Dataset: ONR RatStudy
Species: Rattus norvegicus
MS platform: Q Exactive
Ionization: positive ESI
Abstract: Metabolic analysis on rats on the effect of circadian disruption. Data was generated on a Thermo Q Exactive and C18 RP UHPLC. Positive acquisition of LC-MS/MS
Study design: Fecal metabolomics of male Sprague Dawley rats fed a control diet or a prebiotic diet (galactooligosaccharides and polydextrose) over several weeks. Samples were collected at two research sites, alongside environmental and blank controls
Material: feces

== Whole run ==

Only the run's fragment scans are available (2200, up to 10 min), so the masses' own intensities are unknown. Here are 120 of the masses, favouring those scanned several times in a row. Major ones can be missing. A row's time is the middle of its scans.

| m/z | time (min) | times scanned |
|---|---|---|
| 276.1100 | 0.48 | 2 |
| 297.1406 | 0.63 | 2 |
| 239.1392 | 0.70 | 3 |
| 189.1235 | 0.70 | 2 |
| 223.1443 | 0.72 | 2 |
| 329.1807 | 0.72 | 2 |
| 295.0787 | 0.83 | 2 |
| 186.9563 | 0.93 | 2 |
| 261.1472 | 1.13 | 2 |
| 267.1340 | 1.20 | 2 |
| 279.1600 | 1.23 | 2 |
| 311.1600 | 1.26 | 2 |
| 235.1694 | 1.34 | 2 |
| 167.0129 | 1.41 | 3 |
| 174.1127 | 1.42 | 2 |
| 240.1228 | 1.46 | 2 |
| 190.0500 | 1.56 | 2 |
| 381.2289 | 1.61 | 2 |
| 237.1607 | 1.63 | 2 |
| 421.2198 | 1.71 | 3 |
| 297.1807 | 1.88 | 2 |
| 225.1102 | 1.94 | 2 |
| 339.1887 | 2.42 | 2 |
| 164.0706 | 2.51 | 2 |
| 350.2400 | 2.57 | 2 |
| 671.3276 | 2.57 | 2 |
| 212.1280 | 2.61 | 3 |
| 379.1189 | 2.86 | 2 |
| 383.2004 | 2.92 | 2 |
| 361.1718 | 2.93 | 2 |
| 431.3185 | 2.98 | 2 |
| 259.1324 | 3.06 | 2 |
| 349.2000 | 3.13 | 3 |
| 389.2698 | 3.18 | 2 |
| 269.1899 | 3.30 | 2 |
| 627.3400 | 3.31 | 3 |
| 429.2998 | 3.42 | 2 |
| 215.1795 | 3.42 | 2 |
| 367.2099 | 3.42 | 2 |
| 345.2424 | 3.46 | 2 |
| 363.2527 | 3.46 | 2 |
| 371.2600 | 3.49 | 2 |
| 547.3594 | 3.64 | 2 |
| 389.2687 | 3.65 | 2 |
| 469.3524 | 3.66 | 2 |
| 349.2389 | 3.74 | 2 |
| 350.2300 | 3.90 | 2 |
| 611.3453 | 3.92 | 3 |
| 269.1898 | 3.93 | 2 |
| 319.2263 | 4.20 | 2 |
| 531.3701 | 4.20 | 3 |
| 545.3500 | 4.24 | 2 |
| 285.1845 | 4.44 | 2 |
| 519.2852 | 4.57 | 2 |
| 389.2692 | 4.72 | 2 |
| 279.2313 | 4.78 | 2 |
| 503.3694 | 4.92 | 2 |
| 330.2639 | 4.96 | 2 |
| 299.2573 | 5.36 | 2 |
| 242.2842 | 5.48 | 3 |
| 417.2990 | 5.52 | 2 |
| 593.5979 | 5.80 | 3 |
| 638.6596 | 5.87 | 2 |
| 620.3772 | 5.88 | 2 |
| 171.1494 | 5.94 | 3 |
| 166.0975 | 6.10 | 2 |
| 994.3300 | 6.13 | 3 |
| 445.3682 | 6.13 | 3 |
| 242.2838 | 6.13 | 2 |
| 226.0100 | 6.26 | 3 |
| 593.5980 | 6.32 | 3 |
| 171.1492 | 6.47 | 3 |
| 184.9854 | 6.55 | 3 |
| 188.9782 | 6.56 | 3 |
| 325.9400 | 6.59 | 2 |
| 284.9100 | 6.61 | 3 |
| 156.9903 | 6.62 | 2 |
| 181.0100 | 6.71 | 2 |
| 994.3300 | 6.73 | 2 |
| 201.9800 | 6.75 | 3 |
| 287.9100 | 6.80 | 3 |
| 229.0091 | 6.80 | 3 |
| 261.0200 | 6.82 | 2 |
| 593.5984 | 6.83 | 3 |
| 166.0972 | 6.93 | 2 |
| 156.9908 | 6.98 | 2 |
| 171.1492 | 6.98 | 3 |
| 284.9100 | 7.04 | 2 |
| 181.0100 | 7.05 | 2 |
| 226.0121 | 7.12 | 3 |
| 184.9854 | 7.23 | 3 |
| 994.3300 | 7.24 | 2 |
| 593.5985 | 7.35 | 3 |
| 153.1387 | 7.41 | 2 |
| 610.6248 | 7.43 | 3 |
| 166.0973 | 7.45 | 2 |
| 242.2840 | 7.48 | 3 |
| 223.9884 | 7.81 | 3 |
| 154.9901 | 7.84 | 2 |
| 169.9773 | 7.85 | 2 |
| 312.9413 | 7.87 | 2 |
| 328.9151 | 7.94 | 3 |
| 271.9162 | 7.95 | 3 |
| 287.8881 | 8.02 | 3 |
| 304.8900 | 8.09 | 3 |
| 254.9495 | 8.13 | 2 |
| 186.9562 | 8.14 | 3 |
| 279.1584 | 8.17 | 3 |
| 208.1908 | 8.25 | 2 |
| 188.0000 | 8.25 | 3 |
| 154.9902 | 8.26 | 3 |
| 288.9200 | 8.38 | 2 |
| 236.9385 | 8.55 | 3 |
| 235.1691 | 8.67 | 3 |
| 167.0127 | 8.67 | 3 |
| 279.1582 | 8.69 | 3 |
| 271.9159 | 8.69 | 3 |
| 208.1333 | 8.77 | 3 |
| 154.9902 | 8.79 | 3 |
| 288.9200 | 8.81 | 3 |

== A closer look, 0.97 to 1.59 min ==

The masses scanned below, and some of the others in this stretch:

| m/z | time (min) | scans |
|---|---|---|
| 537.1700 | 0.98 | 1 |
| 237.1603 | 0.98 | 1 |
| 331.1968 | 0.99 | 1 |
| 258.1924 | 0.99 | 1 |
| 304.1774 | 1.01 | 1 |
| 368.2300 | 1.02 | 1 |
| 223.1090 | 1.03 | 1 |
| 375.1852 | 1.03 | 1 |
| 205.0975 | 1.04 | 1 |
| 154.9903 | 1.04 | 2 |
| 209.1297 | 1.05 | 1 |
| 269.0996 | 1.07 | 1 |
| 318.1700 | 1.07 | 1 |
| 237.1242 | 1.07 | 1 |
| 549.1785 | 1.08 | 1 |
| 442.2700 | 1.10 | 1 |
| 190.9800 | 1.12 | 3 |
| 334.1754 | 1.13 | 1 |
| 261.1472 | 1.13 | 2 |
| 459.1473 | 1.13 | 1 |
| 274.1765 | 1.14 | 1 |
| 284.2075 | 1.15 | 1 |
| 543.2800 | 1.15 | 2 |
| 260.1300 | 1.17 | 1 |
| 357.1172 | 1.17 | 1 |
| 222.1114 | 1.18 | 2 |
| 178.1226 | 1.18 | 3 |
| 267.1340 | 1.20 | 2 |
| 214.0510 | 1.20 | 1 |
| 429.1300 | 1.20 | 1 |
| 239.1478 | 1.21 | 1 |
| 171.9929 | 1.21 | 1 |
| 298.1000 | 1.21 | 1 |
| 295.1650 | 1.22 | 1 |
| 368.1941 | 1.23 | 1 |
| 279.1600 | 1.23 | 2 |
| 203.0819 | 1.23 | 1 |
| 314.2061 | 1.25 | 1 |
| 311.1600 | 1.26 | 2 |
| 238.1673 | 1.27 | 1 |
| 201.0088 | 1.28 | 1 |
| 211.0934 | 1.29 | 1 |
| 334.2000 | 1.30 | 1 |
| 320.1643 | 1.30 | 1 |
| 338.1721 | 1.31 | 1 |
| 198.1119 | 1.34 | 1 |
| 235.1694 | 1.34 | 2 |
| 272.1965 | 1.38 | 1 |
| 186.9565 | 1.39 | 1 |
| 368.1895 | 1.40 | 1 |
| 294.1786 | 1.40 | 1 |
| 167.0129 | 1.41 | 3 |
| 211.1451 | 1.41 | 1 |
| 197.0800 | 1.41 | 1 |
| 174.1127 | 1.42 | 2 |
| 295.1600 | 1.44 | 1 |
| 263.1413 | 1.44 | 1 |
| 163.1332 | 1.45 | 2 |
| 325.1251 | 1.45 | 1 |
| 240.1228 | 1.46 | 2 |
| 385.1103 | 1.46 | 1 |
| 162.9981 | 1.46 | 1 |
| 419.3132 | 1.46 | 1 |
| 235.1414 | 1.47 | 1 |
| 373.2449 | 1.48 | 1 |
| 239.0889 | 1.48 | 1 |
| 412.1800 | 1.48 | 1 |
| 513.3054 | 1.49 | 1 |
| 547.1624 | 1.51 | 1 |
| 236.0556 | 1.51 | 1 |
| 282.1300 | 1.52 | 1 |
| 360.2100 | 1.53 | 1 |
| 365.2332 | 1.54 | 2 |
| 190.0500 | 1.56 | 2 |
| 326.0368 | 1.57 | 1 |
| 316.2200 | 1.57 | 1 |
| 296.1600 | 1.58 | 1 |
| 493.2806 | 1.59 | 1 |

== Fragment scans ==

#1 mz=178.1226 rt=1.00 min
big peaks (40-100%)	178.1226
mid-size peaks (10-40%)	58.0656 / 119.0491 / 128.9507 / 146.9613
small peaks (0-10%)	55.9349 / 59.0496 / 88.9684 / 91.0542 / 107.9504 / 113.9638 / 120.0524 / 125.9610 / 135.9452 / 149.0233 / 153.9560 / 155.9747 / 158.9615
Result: Tentatively trimethyl(phenacyl)azanium, C[N+](C)(C)CC(=O)c1ccccc1 (C11H16NO, [M]+). Estimated probability 0.61.
Possible structures for C11H16NO [M]+ (probability): trimethyl(phenacyl)azanium, C[N+](C)(C)CC(=O)c1ccccc1, p=0.61; none of these, p=0.39
Peaks: 178.1226 C11H16NO+ precursor; 119.0491 C8H7O+ (loss of C3H9N); 91.0542 C7H7+ (loss of C4H9NO); 59.0496 C3H7O+; 58.0656 C3H8N+

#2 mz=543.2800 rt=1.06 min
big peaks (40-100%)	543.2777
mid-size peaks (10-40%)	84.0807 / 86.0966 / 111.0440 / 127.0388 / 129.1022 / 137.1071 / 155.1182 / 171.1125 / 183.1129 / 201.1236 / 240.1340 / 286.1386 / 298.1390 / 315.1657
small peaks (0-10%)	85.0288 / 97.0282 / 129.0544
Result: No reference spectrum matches. Formula: undetermined. By mass alone: 137.1071 C8H13N2+, 86.0966 C5H12N+, 85.0288 C4H5O2+, 84.0807 C5H10N+. Often a marker: 86.0966 (leucine or isoleucine immonium), 84.0807 (lysine or pipecolate immonium); isomers are possible.

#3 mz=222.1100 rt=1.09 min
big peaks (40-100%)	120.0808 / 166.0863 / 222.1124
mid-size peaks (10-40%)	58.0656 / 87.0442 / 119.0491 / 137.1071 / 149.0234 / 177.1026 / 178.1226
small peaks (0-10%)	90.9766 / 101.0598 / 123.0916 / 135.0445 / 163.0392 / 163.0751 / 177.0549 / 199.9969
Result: Tentatively 3-phenyl-2-(propanoylamino)propanoic acid, CCC(=O)NC(Cc1ccccc1)C(=O)O or a related isomer (C12H15NO3, [M+H]+). Estimated probability 0.60. Likely class: Carboxylic acids and derivatives.
Peaks: 222.1124 C12H16NO3+ precursor; 178.1226 C11H16NO+ (loss of CO2); 177.0549 C10H9O3+ (loss of C2H7N); 166.0863 C9H12NO2+ (loss of C3H4O); 163.0751 C10H11O2+ (loss of C2H5NO); 163.0392 C9H7O3+ (loss of C3H9N); 149.0234 C8H5O3+ (loss of C4H11N); 135.0445 C8H7O2+ (loss of C4H9NO); 120.0808 C8H10N+; 119.0491 C8H7O+; 101.0598 C5H9O2+; 87.0442 C4H7O2+; 58.0656 C3H8N+

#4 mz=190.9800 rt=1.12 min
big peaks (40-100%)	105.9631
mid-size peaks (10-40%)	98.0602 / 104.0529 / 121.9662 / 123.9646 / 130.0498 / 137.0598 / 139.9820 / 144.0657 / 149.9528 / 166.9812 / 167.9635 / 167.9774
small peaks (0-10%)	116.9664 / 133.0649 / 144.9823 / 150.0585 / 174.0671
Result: Likely inorganic or metal-containing ion. Estimated probability 0.80.

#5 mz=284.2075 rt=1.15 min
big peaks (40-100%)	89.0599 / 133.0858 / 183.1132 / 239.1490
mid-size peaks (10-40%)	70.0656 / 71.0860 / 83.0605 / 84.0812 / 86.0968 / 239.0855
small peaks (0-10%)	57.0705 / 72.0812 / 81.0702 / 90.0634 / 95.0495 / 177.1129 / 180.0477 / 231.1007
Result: Ion formula C12H30NO6+; adduct and structure open. Estimated probability 0.96. Likely class: Organooxygen compounds. A better scan would help confirm this.
Peaks: 239.1490 C10H23O6+ (loss of C2H7N); 133.0858 C6H13O3+; 95.0495 C6H7O+; 89.0599 C4H9O2+; 81.0702 C6H9+; 71.0860 C5H11+; 57.0705 C4H9+

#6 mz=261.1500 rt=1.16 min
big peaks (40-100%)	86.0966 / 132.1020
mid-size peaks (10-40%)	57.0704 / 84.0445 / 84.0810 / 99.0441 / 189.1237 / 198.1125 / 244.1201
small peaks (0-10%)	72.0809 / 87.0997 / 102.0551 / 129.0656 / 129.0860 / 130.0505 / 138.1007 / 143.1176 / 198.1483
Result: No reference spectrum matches. Formula: undetermined. By mass alone: 86.0966 C5H12N+, 84.0810 C5H10N+, 84.0445 C4H6NO+, 72.0809 C4H10N+, 57.0704 C4H9+. Often a marker: 86.0966 (leucine or isoleucine immonium), 84.0810 (lysine or pipecolate immonium), 84.0445 (glutamate or glutamine fragment); isomers are possible.

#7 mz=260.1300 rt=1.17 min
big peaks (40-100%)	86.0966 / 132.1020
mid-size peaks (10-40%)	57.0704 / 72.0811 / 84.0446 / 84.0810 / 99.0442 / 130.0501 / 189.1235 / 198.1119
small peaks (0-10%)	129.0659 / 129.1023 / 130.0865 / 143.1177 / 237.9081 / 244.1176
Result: Tentative composition C12H22NO3S+. The call may need more than this one scan. Estimated probability 0.64.
Peaks: 198.1119 C10H16NO3+ (loss of C2H6S); 132.1020 C6H14NO2+; 130.0865 C6H12NO2+; 130.0501 C5H8NO3+; 99.0442 C5H7O2+; 86.0966 C5H12N+; 84.0810 C5H10N+; 84.0446 C4H6NO+; 72.0811 C4H10N+; 57.0704 C4H9+

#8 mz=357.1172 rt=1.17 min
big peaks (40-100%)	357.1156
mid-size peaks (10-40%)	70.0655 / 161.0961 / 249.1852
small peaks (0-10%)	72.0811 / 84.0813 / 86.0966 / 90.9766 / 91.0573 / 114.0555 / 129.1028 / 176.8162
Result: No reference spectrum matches. Formula: undetermined. By mass alone: 114.0555 C5H8NO2+, 86.0966 C5H12N+, 84.0813 C5H10N+, 72.0811 C4H10N+, 70.0655 C4H8N+. Often a marker: 86.0966 (leucine or isoleucine immonium), 84.0813 (lysine or pipecolate immonium), 70.0655 (proline immonium); isomers are possible.

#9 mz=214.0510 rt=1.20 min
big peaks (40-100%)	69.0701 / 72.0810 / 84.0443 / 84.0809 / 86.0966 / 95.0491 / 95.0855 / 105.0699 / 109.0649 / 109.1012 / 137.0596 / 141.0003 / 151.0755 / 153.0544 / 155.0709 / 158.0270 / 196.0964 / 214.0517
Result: Tentatively N-acetyl-dl-methionine, CSCCC(NC(C)=O)C(=O)O (C7H13NO3S, [M+Na]+). This ion alone may not settle the call. Estimated probability 0.51.
Peaks: 214.0517 C7H13NNaO3S+ precursor; 158.0270 C6H8NO2S+; 141.0003 C6H5O2S+; 109.0649 C7H9O+; 95.0855 C7H11+; 95.0491 C6H7O+; 86.0966 C5H12N+; 84.0809 C5H10N+; 84.0443 C4H6NO+; 72.0810 C4H10N+; 69.0701 C5H9+

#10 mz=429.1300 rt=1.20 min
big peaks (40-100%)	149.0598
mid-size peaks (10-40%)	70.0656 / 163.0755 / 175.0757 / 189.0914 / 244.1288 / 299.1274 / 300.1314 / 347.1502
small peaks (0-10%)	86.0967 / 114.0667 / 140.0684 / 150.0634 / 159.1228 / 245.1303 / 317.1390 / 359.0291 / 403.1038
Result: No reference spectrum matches. Formula: undetermined. By mass alone: 159.1228 C6H15N4O+, 70.0656 C4H8N+. Often a marker: 70.0656 (proline immonium); isomers are possible.

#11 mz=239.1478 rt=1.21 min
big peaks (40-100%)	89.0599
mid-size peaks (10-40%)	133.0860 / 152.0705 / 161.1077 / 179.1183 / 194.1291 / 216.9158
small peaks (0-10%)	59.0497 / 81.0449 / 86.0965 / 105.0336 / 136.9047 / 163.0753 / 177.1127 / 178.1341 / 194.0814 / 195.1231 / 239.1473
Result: Tentatively pentaethylene glycol, OCCOCCOCCOCCOCCO or a related isomer (C10H22O6, [M+H]+). Estimated probability 0.58.
Possible structures for C10H22O6 [M+H]+ (probability): pentaethylene glycol, OCCOCCOCCOCCOCCO, p=0.45; none of these, p=0.55
Peaks: 239.1473 C10H23O6+ precursor; 195.1231 C8H19O5+ (loss of C2H4O); 177.1127 C8H17O4+ (loss of C2H6O2); 133.0860 C6H13O3+; 105.0336 C7H5O+; 89.0599 C4H9O2+; 59.0497 C3H7O+

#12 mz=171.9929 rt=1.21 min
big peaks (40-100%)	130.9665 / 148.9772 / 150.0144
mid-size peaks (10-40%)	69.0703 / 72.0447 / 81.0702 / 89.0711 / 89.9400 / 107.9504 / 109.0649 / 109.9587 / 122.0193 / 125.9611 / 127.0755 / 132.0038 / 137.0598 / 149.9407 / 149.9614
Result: Likely inorganic or metal-containing ion. A better scan would help confirm this. Estimated probability 0.78.

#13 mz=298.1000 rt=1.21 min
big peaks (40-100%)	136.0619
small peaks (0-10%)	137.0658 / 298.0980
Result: Tentatively 5'-methylthioadenosine, CSCC1OC(n2cnc3c(N)ncnc32)C(O)C1O or a related isomer (C11H15N5O3S, [M+H]+). Estimated probability 0.55.
Peaks: 298.0980 C11H16N5O3S+ precursor; 136.0619 C5H6N5+

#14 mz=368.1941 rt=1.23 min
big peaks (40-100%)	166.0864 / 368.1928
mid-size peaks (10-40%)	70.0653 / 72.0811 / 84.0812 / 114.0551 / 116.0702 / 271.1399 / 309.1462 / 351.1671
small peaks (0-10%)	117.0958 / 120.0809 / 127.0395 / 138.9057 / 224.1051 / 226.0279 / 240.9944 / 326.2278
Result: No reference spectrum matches. Formula candidates: C19H27N3NaO3+ 0.20; C15H30NO9+ 0.09. Precursor loses NH3 to 351.1671. By mass alone: 120.0809 C8H10N+, 116.0702 C5H10NO2+, 114.0551 C5H8NO2+, 84.0812 C5H10N+, 72.0811 C4H10N+, 70.0653 C4H8N+. Often a marker: 84.0812 (lysine or pipecolate immonium), 70.0653 (proline immonium); isomers are possible.

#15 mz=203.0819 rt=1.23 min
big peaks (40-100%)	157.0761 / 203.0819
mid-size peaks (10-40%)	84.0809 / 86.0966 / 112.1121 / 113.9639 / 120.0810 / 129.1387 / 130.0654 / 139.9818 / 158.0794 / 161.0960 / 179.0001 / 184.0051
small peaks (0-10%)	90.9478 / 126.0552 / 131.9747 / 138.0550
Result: Tentative composition C11H11N2O2+. A better scan would help confirm this.

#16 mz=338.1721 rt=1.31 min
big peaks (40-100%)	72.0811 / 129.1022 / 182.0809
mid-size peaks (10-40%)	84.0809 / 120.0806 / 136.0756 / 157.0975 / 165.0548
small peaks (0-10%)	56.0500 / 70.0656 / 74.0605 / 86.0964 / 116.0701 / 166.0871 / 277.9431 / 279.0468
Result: Likely formula C16H23N3O5 ([M+H]+, ion C16H24N3O5+). Estimated probability 0.99.
Possible structures for C16H23N3O5 [M+H]+ (probability): Gly-Val-Tyr, CC(C)C(NC(=O)CN)C(=O)NC(Cc1ccc(O)cc1)C(=O)O, p=0.19; Val-Gly-Tyr, CC(C)C(N)C(=O)NCC(=O)NC(Cc1ccc(O)cc1)C(=O)O, p=0.04; none of these, p=0.77
Peaks: 182.0809 C9H12NO3+; 166.0871 C9H12NO2+; 165.0548 C9H9O3+; 157.0975 C7H13N2O2+; 136.0756 C8H10NO+; 129.1022 C6H13N2O+; 120.0806 C8H10N+; 116.0701 C5H10NO2+; 86.0964 C5H12N+; 84.0809 C5H10N+; 74.0605 C3H8NO+; 72.0811 C4H10N+; 70.0656 C4H8N+; 56.0500 C3H6N+

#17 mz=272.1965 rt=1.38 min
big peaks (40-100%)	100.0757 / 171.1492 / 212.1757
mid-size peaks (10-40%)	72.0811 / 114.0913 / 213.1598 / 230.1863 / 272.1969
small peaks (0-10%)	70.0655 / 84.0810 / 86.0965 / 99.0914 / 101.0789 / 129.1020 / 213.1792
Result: Tentatively N-[4-[3-acetamidopropyl(acetyl)amino]butyl]acetamide, CC(=O)NCCCCN(CCCNC(C)=O)C(C)=O (C13H25N3O3, [M+H]+). Estimated probability 0.56. Likely class: Carboxylic acids and derivatives.
Possible structures for C13H25N3O3 [M+H]+ (probability): N-[4-[3-acetamidopropyl(acetyl)amino]butyl]acetamide, CC(=O)NCCCCN(CCCNC(C)=O)C(C)=O, p=0.56; none of these, p=0.44
Peaks: 272.1969 C13H26N3O3+ precursor; 230.1863 C11H24N3O2+ (loss of C2H2O); 213.1598 C11H21N2O2+ (loss of C2H5NO); 212.1757 C11H22N3O+ (loss of C2H4O2); 171.1492 C9H19N2O+; 129.1020 C6H13N2O+; 114.0913 C6H12NO+; 100.0757 C5H10NO+; 99.0914 C5H11N2+; 86.0965 C5H12N+; 84.0810 C5H10N+; 72.0811 C4H10N+; 70.0655 C4H8N+

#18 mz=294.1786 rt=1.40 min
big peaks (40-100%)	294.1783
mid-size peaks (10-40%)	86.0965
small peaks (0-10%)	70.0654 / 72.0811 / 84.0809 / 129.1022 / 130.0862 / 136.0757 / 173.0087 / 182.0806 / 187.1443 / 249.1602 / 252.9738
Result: Elutes with scan 17, and the two masses fit one molecule, C13H25N3O3, as [M+H]+ there and [M+Na]+ here. From this scan alone: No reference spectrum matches. Formula: undetermined. By mass alone: 86.0965 C5H12N+, 84.0809 C5H10N+, 72.0811 C4H10N+, 70.0654 C4H8N+. Often a marker: 86.0965 (leucine or isoleucine immonium), 84.0809 (lysine or pipecolate immonium); isomers are possible.

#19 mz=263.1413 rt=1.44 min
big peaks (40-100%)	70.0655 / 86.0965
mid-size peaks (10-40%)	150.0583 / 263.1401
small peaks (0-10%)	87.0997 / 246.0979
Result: Likely formula C11H22N2O3S ([M+H]+, ion C11H23N2O3S+). Estimated probability 0.93. Likely class: Carboxylic acids and derivatives.
Possible structures for C11H22N2O3S [M+H]+ (probability): Leu-met, CSCCC(NC(=O)C(N)CC(C)C)C(=O)O, p=0.17; H-Ile-Met-OH, CCC(C)C(N)C(=O)NC(CCSC)C(=O)O, p=0.07; none of these, p=0.76
Peaks: 263.1401 C11H23N2O3S+ precursor; 150.0583 C5H12NO2S+; 86.0965 C5H12N+; 70.0655 C4H8N+

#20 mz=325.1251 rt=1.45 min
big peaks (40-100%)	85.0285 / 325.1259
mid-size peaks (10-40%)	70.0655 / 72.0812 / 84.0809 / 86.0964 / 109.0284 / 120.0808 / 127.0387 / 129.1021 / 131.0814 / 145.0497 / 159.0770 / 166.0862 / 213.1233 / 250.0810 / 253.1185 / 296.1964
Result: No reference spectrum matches. Formula: undetermined. By mass alone: 120.0808 C8H10N+, 86.0964 C5H12N+, 85.0285 C4H5O2+, 84.0809 C5H10N+, 72.0812 C4H10N+, 70.0655 C4H8N+. Often a marker: 120.0808 (phenylalanine immonium), 86.0964 (leucine or isoleucine immonium), 84.0809 (lysine or pipecolate immonium); isomers are possible.

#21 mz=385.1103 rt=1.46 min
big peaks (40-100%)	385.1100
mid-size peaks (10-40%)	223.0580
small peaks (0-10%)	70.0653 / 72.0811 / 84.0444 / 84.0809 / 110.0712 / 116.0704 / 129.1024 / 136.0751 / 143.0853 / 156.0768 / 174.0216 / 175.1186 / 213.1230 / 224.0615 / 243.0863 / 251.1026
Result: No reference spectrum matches. Formula: undetermined. Precursor loses C6H10O5 to 223.0580. By mass alone: 116.0704 C5H10NO2+, 84.0809 C5H10N+, 84.0444 C4H6NO+, 72.0811 C4H10N+, 70.0653 C4H8N+. Often a marker: 70.0653 (proline immonium); isomers are possible.

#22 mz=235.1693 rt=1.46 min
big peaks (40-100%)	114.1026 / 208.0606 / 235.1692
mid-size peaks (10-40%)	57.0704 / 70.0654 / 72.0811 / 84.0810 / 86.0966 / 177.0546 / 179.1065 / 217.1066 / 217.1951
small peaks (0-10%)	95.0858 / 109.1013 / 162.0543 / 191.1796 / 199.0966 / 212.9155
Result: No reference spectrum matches. Formula: undetermined. Precursor loses CO2 to 191.1796, C4H8 to 179.1065. By mass alone: 109.1013 C8H13+, 95.0858 C7H11+, 86.0966 C5H12N+, 84.0810 C5H10N+, 72.0811 C4H10N+, 70.0654 C4H8N+, 57.0704 C4H9+. Often a marker: 86.0966 (leucine or isoleucine immonium), 84.0810 (lysine or pipecolate immonium), 70.0654 (proline immonium); isomers are possible.

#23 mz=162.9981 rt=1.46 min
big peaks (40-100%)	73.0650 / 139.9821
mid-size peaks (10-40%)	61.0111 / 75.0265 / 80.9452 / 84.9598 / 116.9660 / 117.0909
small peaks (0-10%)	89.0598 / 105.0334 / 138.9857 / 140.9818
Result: Likely inorganic or metal-containing ion. A better scan would help confirm this. Estimated probability 0.78.

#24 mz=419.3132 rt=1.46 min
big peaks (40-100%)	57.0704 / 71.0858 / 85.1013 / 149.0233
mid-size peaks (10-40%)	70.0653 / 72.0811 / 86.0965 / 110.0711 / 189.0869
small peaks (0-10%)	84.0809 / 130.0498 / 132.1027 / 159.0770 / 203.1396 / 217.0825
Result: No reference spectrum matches. Formula: undetermined. By mass alone: 132.1027 C6H14NO2+, 130.0498 C5H8NO3+, 86.0965 C5H12N+, 85.1013 C6H13+, 72.0811 C4H10N+, 71.0858 C5H11+, 70.0653 C4H8N+, 57.0704 C4H9+. Often a marker: 86.0965 (leucine or isoleucine immonium), 70.0653 (proline immonium); isomers are possible.

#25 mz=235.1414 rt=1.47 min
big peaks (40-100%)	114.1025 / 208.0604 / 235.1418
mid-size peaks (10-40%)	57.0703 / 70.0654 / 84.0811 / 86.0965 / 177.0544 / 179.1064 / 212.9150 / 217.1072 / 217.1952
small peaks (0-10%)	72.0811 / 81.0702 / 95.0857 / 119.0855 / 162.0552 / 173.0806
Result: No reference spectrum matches. Formula: undetermined. By mass alone: 95.0857 C7H11+, 86.0965 C5H12N+, 84.0811 C5H10N+, 81.0702 C6H9+, 72.0811 C4H10N+, 70.0654 C4H8N+, 57.0703 C4H9+. Often a marker: 86.0965 (leucine or isoleucine immonium); isomers are possible.

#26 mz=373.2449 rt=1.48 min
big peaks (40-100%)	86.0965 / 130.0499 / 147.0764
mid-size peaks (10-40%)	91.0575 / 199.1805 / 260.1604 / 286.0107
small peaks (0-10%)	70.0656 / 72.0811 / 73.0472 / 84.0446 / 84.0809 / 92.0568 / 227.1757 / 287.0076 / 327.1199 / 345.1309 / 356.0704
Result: Likely formula C17H32N4O5 ([M+H]+, ion C17H33N4O5+). Estimated probability 0.95. Likely class: Polypeptides.
Possible structures for C17H32N4O5 [M+H]+ (probability): Leu-Leu-Gln, CC(C)CC(N)C(=O)NC(CC(C)C)C(=O)NC(CCC(N)=O)C(=O)O, p=0.12; Ile-Ile-Gln, CCC(C)C(N)C(=O)NC(C(=O)NC(CCC(N)=O)C(=O)O)C(C)CC, p=0.09; Leu-Ile-Gln, CCC(C)C(NC(=O)C(N)CC(C)C)C(=O)NC(CCC(N)=O)C(=O)O, p=0.08; Ile-Leu-Gln, CCC(C)C(N)C(=O)NC(CC(C)C)C(=O)NC(CCC(N)=O)C(=O)O, p=0.07; none of these, p=0.64
Peaks: 260.1604 C11H22N3O4+; 227.1757 C12H23N2O2+; 199.1805 C11H23N2O+; 147.0764 C5H11N2O3+; 130.0499 C5H8NO3+; 86.0965 C5H12N+; 84.0809 C5H10N+; 84.0446 C4H6NO+; 72.0811 C4H10N+; 70.0656 C4H8N+

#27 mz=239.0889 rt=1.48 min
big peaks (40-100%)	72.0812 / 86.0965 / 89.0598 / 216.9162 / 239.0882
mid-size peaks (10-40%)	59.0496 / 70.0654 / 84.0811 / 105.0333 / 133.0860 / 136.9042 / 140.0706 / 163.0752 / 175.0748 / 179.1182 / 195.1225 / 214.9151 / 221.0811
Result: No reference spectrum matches. Formula: undetermined. By mass alone: 89.0598 C4H9O2+, 86.0965 C5H12N+, 84.0811 C5H10N+, 72.0812 C4H10N+, 70.0654 C4H8N+, 59.0496 C3H7O+. Often a marker: 89.0598 (polyethylene glycol unit), 86.0965 (leucine or isoleucine immonium), 84.0811 (lysine or pipecolate immonium); isomers are possible.

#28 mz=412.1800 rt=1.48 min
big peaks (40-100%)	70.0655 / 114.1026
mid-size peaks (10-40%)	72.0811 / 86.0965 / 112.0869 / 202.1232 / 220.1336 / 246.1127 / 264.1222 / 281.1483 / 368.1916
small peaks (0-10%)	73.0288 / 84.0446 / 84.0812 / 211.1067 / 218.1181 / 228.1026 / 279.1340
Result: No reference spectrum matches. Formula candidates: C16H30NO11+ 0.43. Precursor loses CO2 to 368.1916. By mass alone: 86.0965 C5H12N+, 84.0812 C5H10N+, 84.0446 C4H6NO+, 73.0288 C3H5O2+, 72.0811 C4H10N+, 70.0655 C4H8N+. Often a marker: 86.0965 (leucine or isoleucine immonium), 70.0655 (proline immonium); isomers are possible.

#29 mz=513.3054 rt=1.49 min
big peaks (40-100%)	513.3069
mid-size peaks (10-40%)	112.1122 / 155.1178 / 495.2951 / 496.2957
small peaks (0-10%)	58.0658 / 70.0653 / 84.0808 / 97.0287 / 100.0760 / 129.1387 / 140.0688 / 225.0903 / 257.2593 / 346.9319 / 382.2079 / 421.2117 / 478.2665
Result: Likely formula C23H40N6O7 ([M+H]+, ion C23H41N6O7+). A better scan would help confirm this. Estimated probability 0.83.
Peaks: 513.3069 C23H41N6O7+ precursor; 495.2951 C23H39N6O6+ (loss of H2O); 478.2665 C23H36N5O6+ (loss of H2O + NH3); 421.2117 C20H29N4O6+; 382.2079 C17H28N5O5+; 257.2593 C15H33N2O+; 155.1178 C8H15N2O+; 129.1387 C7H17N2+; 112.1122 C7H14N+; 100.0760 C5H10NO+; 97.0287 C5H5O2+; 84.0808 C5H10N+; 70.0653 C4H8N+; 58.0658 C3H8N+

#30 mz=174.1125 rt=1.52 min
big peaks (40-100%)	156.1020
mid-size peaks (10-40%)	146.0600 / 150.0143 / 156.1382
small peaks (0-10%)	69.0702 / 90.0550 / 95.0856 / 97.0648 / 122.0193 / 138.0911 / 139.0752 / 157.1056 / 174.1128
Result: Ion formula C8H16NO3+; adduct and structure open. Estimated probability 0.99.
Peaks: 174.1128 C8H16NO3+ precursor; 156.1020 C8H14NO2+ (loss of H2O); 139.0752 C8H11O2+ (loss of H2O + NH3); 138.0911 C8H12NO+ (loss of 2 H2O); 97.0648 C6H9O+ (loss of C2H7NO2); 95.0856 C7H11+ (loss of CH5NO3); 90.0550 C3H8NO2+ (loss of C5H8O); 69.0702 C5H9+

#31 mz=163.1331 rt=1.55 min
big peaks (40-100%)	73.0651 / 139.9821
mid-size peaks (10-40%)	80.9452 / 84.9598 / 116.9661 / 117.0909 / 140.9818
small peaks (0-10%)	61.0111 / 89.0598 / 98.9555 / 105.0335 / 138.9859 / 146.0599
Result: Ion formula C8H19O3+; adduct and structure open. Much of the strong signal is not assigned to this ion.

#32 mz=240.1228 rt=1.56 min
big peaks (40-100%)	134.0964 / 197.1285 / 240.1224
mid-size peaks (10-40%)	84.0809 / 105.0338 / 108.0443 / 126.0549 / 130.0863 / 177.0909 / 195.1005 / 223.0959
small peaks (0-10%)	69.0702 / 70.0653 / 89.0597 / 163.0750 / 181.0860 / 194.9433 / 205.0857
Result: Likely formula C12H17NO4 ([M+H]+, ion C12H18NO4+). A better scan would help confirm this. Estimated probability 0.74.
Peaks: 240.1224 C12H18NO4+ precursor; 223.0959 C12H15O4+ (loss of NH3); 205.0857 C12H13O3+ (loss of H2O + NH3); 195.1005 C11H15O3+ (loss of CH3NO); 181.0860 C10H13O3+ (loss of C2H5NO); 177.0909 C11H13O2+ (loss of CH5NO2); 163.0750 C10H11O2+ (loss of C2H7NO2); 134.0964 C9H12N+; 130.0863 C6H12NO2+; 126.0549 C6H8NO2+; 108.0443 C6H6NO+; 105.0338 C7H5O+; 89.0597 C4H9O2+; 84.0809 C5H10N+; 70.0653 C4H8N+; 69.0702 C5H9+

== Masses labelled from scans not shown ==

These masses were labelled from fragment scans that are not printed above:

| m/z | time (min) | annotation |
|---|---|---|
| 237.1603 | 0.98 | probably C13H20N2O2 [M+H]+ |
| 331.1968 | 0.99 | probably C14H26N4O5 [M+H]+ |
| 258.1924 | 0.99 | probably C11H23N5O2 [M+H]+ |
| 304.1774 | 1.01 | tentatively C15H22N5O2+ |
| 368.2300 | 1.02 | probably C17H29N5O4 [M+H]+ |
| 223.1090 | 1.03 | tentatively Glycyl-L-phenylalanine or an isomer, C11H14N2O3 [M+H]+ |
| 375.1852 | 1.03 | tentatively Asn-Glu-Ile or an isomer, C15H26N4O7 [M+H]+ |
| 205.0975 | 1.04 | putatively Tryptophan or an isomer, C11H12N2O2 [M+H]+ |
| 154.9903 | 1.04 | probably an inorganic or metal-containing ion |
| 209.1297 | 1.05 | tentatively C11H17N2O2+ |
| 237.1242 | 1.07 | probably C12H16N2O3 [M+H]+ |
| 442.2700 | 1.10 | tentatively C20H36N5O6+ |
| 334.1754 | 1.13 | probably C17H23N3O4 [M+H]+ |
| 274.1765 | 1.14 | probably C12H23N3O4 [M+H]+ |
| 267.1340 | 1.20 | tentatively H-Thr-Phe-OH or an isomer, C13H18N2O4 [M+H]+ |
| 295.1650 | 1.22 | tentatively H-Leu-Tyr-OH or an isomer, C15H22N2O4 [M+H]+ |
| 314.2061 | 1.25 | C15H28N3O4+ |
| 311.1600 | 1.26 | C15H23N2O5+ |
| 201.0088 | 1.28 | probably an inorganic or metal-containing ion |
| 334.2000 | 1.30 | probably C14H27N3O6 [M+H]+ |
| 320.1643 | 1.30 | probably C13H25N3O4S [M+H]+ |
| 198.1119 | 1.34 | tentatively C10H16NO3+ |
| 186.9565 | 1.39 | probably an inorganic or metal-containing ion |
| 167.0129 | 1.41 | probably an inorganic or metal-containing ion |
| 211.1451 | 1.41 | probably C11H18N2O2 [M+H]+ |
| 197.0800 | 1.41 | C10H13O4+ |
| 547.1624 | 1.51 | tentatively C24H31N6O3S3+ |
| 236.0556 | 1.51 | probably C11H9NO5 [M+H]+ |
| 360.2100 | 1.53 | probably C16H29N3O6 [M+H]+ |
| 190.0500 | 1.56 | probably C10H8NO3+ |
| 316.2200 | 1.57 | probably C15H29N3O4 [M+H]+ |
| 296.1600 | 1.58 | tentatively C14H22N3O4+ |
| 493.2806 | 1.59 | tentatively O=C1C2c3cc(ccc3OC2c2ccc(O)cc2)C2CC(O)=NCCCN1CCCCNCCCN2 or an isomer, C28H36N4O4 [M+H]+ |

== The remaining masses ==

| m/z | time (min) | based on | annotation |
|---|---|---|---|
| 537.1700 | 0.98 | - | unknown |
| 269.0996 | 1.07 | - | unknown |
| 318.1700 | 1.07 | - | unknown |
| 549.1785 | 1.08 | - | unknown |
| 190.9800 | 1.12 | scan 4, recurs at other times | probably an inorganic or metal-containing ion (perhaps background, or a peak's tail) |
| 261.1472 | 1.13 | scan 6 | unknown |
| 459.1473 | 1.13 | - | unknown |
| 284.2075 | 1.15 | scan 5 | probably C12H30NO6+ |
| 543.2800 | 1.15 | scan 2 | unknown |
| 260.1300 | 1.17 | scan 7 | tentatively C12H22NO3S+ |
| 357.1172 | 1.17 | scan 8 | unknown |
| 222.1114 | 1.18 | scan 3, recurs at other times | tentatively 3-phenyl-2-(propanoylamino)propanoic acid or an isomer, C12H15NO3 [M+H]+ (perhaps background, or a peak's tail) |
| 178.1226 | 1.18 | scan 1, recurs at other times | tentatively trimethyl(phenacyl)azanium, C11H16NO [M]+ (perhaps background, or a peak's tail) |
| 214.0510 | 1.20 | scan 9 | tentatively N-acetyl-dl-methionine, C7H13NO3S [M+Na]+ |
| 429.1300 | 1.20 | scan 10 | unknown |
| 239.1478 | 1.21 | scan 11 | tentatively pentaethylene glycol or an isomer, C10H22O6 [M+H]+, usually a lab contaminant |
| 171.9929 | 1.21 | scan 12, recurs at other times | probably an inorganic or metal-containing ion (perhaps background, or a peak's tail) |
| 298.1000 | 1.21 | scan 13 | tentatively 5'-methylthioadenosine or an isomer, C11H15N5O3S [M+H]+ |
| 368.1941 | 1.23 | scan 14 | unknown |
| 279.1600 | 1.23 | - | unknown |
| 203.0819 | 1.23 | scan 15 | tentatively C11H11N2O2+ |
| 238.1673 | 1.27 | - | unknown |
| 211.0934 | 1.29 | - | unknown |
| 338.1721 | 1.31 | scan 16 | probably C16H23N3O5 [M+H]+ |
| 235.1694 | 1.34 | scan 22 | unknown |
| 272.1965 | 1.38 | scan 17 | tentatively N-[4-[3-acetamidopropyl(acetyl)amino]butyl]acetamide, C13H25N3O3 [M+H]+ |
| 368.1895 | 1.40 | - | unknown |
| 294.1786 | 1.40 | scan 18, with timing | probably [M+Na]+ of the molecule that gives 272.1965 (C13H25N3O3) |
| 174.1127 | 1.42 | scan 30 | C8H16NO3+ |
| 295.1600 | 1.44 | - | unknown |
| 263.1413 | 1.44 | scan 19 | probably C11H22N2O3S [M+H]+ |
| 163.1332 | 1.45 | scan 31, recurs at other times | probably C8H19O3+ (the spectrum may be mixed) (perhaps background, or a peak's tail) |
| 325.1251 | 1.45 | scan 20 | unknown |
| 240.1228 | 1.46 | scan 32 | probably C12H17NO4 [M+H]+ |
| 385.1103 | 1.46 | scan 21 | unknown |
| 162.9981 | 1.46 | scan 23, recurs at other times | probably an inorganic or metal-containing ion (perhaps background, or a peak's tail) |
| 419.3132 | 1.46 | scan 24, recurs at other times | unknown (perhaps background, or a peak's tail) |
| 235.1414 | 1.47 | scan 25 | unknown |
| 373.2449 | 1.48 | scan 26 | probably C17H32N4O5 [M+H]+ |
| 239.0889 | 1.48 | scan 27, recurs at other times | unknown (perhaps background, or a peak's tail) |
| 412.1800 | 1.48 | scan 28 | unknown |
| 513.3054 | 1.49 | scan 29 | probably C23H40N6O7 [M+H]+ |
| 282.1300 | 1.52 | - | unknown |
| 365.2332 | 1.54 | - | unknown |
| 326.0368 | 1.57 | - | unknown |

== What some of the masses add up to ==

- At 1.38 min, 2 masses probably come from one molecule, tentatively N-[4-[3-acetamidopropyl(acetyl)amino]butyl]acetamide (C13H25N3O3): 272.1965 [M+H]+ and 294.1786 [M+Na]+.